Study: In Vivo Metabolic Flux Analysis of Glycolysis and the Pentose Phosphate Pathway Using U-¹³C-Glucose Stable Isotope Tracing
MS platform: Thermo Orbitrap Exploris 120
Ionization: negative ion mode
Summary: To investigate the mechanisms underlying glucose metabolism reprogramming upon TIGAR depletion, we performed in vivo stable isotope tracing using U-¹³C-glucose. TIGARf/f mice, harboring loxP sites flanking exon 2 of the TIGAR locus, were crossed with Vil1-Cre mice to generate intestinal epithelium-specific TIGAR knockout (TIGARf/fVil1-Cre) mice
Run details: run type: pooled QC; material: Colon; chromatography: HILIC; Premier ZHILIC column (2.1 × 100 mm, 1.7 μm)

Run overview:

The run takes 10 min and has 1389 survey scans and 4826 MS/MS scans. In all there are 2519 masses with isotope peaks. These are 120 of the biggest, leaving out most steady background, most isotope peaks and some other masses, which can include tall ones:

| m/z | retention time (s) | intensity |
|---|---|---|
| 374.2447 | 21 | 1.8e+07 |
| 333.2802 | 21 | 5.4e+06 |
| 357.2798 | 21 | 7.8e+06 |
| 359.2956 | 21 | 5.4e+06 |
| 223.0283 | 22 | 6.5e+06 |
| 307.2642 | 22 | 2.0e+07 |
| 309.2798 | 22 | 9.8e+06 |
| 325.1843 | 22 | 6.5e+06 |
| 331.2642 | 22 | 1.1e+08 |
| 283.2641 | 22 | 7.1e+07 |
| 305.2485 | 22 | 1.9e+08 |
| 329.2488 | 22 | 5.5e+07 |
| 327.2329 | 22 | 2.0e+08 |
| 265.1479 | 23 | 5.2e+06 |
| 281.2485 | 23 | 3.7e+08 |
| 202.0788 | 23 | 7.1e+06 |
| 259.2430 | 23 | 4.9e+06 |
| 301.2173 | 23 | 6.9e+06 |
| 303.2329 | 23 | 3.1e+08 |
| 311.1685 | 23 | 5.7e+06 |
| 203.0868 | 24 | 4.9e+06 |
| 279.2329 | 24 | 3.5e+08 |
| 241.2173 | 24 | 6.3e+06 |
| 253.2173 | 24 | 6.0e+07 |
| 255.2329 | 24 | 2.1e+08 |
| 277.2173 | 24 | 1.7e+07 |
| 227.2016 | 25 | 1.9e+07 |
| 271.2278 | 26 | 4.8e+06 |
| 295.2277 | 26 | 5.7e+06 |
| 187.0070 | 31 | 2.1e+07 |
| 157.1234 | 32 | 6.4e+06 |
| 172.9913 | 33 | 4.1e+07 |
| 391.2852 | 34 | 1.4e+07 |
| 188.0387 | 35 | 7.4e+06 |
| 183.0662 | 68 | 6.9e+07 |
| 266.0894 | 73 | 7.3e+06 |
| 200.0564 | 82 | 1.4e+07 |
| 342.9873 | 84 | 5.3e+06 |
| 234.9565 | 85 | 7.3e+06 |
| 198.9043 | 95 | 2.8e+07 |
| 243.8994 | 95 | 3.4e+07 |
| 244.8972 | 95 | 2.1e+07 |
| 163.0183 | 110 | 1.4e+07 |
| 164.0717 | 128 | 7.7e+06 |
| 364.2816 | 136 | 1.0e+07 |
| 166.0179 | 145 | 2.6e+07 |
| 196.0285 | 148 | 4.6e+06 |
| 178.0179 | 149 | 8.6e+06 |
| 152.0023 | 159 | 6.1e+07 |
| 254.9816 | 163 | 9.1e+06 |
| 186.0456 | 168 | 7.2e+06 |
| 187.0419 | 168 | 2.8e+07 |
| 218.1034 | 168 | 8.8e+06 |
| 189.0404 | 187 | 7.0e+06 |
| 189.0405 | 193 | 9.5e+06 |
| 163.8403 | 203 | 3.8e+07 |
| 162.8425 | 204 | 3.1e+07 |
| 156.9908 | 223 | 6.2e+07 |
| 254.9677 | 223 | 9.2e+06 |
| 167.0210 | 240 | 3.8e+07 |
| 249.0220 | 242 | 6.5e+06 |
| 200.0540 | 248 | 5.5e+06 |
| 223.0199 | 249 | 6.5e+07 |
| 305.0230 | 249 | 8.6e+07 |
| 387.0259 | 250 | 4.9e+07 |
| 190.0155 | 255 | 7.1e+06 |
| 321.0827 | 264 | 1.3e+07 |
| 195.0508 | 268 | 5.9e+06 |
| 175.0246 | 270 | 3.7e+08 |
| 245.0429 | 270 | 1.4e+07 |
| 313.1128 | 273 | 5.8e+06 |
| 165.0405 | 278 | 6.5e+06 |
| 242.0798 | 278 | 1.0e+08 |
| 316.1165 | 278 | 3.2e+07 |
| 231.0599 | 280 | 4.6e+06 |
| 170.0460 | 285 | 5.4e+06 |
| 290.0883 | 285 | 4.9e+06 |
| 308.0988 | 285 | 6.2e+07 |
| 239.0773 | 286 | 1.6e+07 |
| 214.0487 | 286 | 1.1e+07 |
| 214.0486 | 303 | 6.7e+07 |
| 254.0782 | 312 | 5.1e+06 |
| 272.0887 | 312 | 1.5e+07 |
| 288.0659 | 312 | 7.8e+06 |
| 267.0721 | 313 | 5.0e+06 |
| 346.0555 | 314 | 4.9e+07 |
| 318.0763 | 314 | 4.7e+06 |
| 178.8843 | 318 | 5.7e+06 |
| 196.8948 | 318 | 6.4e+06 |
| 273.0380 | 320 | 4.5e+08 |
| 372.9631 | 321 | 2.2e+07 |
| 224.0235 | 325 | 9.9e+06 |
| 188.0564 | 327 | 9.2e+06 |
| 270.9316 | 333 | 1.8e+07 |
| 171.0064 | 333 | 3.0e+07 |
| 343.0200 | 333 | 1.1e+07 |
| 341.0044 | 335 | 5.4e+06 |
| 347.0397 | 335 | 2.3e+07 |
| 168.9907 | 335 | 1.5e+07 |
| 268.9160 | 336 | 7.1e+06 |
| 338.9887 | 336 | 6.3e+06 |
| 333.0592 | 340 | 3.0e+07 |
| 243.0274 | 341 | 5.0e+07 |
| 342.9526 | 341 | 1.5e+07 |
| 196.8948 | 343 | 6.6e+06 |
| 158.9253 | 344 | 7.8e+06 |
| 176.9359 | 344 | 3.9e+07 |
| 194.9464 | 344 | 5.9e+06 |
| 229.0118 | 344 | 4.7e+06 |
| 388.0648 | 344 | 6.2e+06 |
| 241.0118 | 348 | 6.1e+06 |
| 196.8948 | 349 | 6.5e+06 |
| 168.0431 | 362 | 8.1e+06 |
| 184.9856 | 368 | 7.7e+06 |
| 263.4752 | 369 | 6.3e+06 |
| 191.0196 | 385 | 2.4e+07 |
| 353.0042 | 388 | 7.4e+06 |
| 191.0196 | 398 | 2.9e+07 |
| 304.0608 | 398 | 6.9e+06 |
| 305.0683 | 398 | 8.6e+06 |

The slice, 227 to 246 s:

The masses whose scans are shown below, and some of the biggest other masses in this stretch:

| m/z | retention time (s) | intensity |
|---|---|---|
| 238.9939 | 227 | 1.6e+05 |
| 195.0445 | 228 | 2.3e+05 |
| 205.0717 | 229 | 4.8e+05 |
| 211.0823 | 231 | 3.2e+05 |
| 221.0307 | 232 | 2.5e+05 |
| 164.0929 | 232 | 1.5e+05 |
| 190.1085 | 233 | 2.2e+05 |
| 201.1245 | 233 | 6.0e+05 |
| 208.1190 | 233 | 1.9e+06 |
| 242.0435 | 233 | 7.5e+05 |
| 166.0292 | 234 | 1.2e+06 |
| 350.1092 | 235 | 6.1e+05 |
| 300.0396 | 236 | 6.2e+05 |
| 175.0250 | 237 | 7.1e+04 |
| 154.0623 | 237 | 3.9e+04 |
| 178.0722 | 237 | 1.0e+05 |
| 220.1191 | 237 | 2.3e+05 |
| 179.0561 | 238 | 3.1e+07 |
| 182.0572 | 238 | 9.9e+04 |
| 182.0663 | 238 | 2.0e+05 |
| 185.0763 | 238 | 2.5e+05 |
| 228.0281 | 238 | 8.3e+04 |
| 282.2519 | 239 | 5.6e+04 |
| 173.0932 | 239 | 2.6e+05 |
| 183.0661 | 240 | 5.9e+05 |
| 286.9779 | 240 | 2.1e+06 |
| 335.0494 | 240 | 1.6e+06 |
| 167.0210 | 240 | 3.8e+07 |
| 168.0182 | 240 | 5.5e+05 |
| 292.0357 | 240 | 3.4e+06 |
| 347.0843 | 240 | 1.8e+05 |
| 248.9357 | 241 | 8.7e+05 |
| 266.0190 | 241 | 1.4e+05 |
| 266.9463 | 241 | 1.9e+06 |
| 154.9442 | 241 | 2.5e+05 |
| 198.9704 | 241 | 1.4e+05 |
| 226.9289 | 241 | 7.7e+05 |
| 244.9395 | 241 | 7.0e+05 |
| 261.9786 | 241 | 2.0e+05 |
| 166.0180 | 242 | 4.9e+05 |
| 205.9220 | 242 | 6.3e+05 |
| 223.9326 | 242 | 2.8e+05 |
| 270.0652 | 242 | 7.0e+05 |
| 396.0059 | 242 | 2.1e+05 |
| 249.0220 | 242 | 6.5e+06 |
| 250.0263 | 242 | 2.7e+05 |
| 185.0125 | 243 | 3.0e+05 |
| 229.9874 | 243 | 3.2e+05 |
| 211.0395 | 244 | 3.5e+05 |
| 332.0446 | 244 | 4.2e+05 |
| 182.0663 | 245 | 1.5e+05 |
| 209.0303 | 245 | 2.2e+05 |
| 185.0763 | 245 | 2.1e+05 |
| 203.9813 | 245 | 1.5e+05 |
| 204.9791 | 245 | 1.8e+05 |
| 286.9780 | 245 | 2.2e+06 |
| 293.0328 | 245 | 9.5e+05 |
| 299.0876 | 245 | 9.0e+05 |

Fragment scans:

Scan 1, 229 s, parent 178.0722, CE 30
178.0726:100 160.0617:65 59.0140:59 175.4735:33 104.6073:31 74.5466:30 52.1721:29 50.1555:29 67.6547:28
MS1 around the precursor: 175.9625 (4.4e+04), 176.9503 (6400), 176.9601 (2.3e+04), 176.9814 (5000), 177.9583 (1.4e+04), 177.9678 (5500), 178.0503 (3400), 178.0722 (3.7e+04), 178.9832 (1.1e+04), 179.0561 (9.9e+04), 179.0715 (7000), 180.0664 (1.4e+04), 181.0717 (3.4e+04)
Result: Likely formula C6H13NO5 ([M-H]-, ion C6H12NO5-).

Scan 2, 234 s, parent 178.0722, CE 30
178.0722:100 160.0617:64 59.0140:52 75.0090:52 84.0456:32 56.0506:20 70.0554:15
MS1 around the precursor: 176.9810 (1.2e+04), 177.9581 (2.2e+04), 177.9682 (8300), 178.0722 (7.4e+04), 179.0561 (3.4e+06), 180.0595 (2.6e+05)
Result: The ion is C6H12NO5-.
Annotated peaks:
178.0722: C6H12NO5- (precursor)
160.0617: C6H10NO4- (loss of H2O)
84.0456: C4H6NO- (loss of C2H6O4)
75.0090: C2H3O3-
59.0140: C2H3O2-
56.0506: C3H6N-
Structure candidates for C6H13NO5 [M-H]-, most likely first:
13% 2-(2,3,4-trihydroxybutylamino)acetic acid, O=C(O)CNCC(O)C(O)CO
4% Tricine, O=C(O)CNC(CO)(CO)CO
3% 6-amino-2,3,5-trihydroxyhexanoic acid, NCC(O)CC(O)C(O)C(=O)O
80% something else

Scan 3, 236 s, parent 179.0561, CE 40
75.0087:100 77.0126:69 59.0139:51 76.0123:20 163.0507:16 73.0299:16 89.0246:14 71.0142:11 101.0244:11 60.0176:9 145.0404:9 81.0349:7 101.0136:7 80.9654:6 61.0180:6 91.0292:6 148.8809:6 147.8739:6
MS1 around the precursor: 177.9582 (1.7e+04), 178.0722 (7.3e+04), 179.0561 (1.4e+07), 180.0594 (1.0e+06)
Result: The ion is C6H11O6-.
Annotated peaks:
101.0244: C4H5O3- (loss of C2H6O3)
89.0246: C3H5O3- (loss of C3H6O3)
81.0349: C5H5O-
75.0087: C2H3O3-
73.0299: C3H5O2-
71.0142: C3H3O2-
59.0139: C2H3O2-

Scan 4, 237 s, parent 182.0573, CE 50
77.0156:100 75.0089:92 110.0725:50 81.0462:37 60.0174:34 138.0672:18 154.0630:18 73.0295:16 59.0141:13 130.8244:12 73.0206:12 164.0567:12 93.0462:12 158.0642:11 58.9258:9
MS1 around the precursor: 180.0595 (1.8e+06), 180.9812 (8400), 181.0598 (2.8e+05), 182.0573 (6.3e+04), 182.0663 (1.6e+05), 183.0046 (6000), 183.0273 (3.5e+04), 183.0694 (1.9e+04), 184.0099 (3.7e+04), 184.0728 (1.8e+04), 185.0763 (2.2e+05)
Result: Best ion formula, uncertain: C7H8N3O3-. Class: Carboxylic acids and derivatives. A better scan would help confirm this. The spectrum may be mixed.
Annotated peaks:
154.0630: C6H8N3O2- (loss of CO)
138.0672: C6H8N3O- (loss of CO2)
110.0725: C5H8N3- (loss of C2O3)
93.0462: C5H5N2- (loss of C2H3NO3)
81.0462: C4H5N2-
75.0089: C2H3O3-
73.0295: C3H5O2-
59.0141: C2H3O2-

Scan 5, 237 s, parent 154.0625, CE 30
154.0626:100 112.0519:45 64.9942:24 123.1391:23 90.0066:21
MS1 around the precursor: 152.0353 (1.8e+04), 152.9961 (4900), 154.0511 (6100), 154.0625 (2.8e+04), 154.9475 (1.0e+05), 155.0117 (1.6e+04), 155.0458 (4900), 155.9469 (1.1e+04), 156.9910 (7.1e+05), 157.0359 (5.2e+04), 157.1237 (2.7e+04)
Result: Best ion formula, uncertain: C6H8N3O2-.

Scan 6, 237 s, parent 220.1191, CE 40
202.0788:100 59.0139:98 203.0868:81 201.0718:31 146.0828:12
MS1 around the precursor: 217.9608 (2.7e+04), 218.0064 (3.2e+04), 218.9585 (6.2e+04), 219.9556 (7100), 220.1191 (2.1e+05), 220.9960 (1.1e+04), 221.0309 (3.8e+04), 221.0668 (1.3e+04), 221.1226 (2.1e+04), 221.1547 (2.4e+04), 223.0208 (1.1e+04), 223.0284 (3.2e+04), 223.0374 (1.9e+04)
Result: Best ion formula, uncertain: C9H18NO5-. Some main peaks are unassigned, so the spectrum may be mixed.

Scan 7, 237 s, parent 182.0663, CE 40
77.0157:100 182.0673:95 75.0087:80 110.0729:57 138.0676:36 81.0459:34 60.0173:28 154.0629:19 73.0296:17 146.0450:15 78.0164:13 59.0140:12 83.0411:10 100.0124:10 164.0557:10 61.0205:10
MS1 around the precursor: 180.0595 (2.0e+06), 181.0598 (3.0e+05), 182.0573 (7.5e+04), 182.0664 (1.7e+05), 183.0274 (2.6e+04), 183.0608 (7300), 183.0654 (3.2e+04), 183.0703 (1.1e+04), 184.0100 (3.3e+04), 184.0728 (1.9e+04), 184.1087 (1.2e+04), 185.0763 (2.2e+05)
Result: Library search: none. No formula scored well. Neutral losses: 2 H2O to 146.0450. Small ions: 75.0087 C2H3O3-, 73.0296 C3H5O2-, 59.0140 C2H3O2-.

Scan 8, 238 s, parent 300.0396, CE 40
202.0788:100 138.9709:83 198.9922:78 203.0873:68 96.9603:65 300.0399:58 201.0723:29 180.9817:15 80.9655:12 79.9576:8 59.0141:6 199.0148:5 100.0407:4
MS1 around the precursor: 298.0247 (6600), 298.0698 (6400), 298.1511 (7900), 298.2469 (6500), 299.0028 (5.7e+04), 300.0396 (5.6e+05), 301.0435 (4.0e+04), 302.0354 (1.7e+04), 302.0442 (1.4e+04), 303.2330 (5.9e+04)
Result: The ion is C8H14NO9S-.
Annotated peaks:
300.0399: C8H14NO9S- (precursor)
198.9922: C4H7O7S-
180.9817: C4H5O6S-
138.9709: C2H3O5S-
100.0407: C4H6NO2-
96.9603: HO4S-
80.9655: HO3S-
59.0141: C2H3O2-

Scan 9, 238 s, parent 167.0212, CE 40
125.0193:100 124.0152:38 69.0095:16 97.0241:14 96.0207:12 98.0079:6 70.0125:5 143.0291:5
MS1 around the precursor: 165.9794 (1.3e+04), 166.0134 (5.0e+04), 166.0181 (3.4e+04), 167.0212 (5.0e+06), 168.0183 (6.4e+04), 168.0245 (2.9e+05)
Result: The ion is C4H8NO4S-. What was isolated is the M+1 isotope of that ion.

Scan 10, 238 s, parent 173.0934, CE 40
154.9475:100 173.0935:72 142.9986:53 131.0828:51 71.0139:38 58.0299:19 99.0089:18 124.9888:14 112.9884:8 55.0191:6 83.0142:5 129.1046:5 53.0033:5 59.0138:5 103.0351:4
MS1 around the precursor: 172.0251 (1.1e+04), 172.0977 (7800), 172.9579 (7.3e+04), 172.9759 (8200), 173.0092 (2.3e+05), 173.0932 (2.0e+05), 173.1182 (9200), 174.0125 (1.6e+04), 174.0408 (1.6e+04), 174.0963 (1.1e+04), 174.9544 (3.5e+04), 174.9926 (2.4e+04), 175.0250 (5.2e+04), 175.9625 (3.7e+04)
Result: Likely formula C7H14N2O3 ([M-H]-, ion C7H13N2O3-). The spectrum may be mixed.

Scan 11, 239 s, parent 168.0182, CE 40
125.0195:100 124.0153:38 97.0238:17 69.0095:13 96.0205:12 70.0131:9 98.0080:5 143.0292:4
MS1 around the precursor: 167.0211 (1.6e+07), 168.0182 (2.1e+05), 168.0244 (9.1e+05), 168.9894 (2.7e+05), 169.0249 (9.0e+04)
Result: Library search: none. No formula scored well. Small ions: 96.0205 C3H2N3O-, 69.0095 C2HN2O-. The spectrum may be mixed.

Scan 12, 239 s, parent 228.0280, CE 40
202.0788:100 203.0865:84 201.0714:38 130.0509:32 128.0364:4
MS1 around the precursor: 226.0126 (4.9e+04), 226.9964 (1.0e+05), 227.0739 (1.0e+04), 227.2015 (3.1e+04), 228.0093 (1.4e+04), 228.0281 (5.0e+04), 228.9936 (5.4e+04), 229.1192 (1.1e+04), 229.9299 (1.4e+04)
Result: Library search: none. No formula scored well. Neutral losses: H3PO4 to 130.0509. Small ions: 130.0509 C5H8NO3-.

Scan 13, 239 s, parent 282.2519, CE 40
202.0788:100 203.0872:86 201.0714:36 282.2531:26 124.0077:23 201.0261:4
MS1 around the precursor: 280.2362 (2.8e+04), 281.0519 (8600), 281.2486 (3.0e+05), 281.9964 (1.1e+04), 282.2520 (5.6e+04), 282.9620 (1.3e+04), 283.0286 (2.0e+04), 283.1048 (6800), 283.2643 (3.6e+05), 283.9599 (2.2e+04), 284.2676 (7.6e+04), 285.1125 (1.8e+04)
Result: The ion is C18H33O2-. What was isolated is the M+1 isotope of that ion.

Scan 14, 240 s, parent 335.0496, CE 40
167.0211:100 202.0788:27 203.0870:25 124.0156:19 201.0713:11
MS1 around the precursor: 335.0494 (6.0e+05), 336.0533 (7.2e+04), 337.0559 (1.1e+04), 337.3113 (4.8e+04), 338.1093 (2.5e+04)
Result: The ion is C10H7N8O6-.
Annotated peaks:
167.0211: C5H3N4O3-
124.0156: C4H2N3O2-

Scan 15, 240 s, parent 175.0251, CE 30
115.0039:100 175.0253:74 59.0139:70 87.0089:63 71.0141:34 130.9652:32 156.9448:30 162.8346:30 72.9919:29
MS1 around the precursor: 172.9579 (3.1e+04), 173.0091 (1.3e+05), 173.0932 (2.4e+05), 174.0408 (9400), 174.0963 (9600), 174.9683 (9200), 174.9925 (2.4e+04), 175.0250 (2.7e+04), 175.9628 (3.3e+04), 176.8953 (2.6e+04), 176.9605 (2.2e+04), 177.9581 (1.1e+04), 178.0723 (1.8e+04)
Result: Formula C6H8O6, ion [M-H]-. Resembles Ascorbic acid (O=C1OC(C(O)CO)C(O)=C1O) but not peak for peak; possibly an isomer. Ambiguous: OCC(O)c1oc(O)c(O)c1O fits too.
Annotated peaks:
175.0253: C6H7O6- (precursor)
115.0039: C4H3O4- (loss of C2H4O2)
87.0089: C3H3O3- (loss of C3H4O3)
71.0141: C3H3O2-
59.0139: C2H3O2-

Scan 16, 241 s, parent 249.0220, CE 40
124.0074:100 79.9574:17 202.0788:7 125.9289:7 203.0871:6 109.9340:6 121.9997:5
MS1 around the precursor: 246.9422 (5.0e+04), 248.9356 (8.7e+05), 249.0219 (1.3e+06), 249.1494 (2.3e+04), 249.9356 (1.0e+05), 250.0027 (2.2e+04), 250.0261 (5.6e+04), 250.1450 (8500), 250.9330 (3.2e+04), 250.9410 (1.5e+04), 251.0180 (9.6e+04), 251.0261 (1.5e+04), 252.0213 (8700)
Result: The ion is C4H13N2O6S2-.
Annotated peaks:
124.0074: C2H6NO3S-

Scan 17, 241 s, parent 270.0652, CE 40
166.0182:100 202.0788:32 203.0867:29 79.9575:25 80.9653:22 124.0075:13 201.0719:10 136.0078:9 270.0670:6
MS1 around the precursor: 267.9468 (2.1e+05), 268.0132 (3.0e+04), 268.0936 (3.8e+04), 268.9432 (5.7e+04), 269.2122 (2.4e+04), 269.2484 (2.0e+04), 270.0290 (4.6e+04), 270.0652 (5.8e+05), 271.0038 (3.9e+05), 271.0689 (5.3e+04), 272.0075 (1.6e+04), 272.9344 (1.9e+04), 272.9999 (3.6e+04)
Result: Likely formula C8H17NO7S ([M-H]-, ion C8H16NO7S-).
Annotated peaks:
270.0670: C8H16NO7S- (precursor)
166.0182: C4H8NO4S-
136.0078: C3H6NO3S-
124.0075: C2H6NO3S-
80.9653: HO3S-

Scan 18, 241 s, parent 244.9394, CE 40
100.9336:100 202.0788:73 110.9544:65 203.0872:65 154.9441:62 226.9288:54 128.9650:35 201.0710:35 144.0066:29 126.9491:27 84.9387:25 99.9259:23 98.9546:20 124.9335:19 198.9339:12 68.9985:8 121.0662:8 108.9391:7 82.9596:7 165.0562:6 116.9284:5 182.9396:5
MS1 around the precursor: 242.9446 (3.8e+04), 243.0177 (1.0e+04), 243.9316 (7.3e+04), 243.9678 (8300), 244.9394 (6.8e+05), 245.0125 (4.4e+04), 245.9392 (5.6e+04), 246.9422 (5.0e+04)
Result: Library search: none. No formula scored well. Neutral losses: H2O to 226.9288, CH2O2 to 198.9339.

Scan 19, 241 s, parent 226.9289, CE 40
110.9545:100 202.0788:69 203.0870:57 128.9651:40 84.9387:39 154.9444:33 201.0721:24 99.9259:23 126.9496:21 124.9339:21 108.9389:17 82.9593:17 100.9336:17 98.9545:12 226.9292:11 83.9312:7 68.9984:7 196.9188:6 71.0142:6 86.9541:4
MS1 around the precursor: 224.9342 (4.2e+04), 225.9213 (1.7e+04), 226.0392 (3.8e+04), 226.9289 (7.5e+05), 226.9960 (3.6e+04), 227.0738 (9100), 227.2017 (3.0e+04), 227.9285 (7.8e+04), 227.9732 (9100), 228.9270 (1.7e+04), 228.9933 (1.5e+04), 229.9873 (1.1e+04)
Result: Likely inorganic or metal-containing ion.

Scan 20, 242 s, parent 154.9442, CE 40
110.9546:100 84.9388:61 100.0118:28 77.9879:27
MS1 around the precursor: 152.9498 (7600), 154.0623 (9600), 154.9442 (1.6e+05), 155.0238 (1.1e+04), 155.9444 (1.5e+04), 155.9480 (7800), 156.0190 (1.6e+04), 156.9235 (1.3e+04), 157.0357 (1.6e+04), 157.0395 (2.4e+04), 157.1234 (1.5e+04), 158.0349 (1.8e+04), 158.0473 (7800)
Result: Likely inorganic or metal-containing ion.

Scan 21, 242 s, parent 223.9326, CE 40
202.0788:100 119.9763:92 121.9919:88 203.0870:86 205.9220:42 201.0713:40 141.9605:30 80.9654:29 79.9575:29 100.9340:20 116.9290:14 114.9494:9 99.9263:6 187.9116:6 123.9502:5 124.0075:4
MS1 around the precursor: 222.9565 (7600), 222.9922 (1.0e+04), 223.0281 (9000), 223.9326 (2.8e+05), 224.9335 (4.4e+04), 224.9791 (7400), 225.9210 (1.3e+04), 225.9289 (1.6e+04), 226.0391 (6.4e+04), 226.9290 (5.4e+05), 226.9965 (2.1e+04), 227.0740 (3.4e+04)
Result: Likely inorganic or metal-containing ion.

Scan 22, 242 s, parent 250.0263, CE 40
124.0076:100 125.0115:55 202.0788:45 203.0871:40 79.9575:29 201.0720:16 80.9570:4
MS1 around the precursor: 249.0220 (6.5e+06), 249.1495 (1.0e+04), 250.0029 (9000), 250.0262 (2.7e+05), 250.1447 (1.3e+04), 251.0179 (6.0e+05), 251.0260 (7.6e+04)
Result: Best ion formula, uncertain: C4H13N2O6S2-. What was isolated is the M+1 isotope of that ion.

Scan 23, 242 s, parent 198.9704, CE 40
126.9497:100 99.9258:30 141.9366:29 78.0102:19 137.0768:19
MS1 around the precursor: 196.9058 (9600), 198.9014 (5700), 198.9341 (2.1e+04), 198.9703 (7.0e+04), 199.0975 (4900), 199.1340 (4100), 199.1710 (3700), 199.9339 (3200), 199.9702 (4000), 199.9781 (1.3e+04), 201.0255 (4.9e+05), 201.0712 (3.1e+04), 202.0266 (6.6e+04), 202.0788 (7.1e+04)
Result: Likely inorganic or metal-containing ion.

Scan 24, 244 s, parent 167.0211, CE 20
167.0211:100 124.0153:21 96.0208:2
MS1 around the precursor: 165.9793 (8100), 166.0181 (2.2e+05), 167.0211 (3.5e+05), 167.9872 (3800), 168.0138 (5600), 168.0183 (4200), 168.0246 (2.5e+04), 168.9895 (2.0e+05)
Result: Best ion formula, uncertain: C4H8NO4S-. What was isolated is the M+1 isotope of that ion.

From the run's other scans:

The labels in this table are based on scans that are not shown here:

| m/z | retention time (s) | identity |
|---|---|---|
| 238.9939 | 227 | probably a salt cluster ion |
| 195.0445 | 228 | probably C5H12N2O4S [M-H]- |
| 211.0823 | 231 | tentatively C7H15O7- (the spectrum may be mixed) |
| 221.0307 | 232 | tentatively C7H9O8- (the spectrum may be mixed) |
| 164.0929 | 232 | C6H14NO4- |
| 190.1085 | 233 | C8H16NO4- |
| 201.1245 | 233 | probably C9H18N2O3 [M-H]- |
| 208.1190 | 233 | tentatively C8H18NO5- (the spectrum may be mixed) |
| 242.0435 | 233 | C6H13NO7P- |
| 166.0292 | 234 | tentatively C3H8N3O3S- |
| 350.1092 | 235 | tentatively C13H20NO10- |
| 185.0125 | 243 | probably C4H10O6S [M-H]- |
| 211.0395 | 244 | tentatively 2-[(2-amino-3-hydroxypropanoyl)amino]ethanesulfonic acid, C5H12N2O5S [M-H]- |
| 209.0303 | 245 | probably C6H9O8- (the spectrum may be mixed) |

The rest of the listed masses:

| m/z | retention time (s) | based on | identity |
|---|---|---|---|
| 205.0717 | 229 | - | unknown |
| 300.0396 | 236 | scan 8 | C8H14NO9S- |
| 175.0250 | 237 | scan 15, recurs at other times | tentatively Ascorbic acid or an isomer, C6H8O6 [M-H]- (perhaps background, or a peak's tail) |
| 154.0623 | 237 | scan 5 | tentatively C6H8N3O2- |
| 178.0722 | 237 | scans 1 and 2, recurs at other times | probably C6H13NO5 [M-H]- (perhaps background, or a peak's tail) |
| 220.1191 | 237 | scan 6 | tentatively C9H18NO5- (the spectrum may be mixed) |
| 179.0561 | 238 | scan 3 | C6H11O6- |
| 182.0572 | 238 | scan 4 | tentatively C7H8N3O3- (the spectrum may be mixed) |
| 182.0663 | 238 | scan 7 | unknown |
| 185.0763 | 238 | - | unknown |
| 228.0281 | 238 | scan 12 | unknown |
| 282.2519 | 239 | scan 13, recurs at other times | perhaps an isotope peak of C18H33O2- (perhaps background, or a peak's tail) |
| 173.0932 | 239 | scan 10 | probably C7H14N2O3 [M-H]- (the spectrum may be mixed) |
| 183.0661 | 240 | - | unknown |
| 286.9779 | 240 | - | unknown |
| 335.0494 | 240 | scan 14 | C10H7N8O6- |
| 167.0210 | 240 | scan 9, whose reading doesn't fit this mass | unknown |
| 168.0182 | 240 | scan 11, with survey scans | probably an isotope peak of 167.0210 |
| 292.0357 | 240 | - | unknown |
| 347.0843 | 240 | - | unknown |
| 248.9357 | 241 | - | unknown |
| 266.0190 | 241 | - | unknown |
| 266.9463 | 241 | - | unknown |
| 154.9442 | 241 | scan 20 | probably an inorganic or metal-containing ion |
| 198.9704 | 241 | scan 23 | probably an inorganic or metal-containing ion |
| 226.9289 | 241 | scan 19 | probably an inorganic or metal-containing ion |
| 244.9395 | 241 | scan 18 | unknown |
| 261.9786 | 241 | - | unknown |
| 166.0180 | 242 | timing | probably an in-source fragment of the molecule that gives 270.0652 (C8H17NO7S) |
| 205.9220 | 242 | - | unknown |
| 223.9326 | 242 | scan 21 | probably an inorganic or metal-containing ion |
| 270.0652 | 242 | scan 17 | probably C8H17NO7S [M-H]- |
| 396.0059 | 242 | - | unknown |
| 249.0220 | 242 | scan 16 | C4H13N2O6S2- |
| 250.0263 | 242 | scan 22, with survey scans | probably an isotope peak of 249.0220 |
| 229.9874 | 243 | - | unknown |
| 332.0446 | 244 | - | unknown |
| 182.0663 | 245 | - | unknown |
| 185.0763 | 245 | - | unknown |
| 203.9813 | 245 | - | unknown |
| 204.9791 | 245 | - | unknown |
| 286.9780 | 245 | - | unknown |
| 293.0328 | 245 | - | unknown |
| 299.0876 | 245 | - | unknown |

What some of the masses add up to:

- At 242 s, 2 masses probably come from one molecule, C8H17NO7S: 270.0652 [M-H]- and 166.0180 fragment.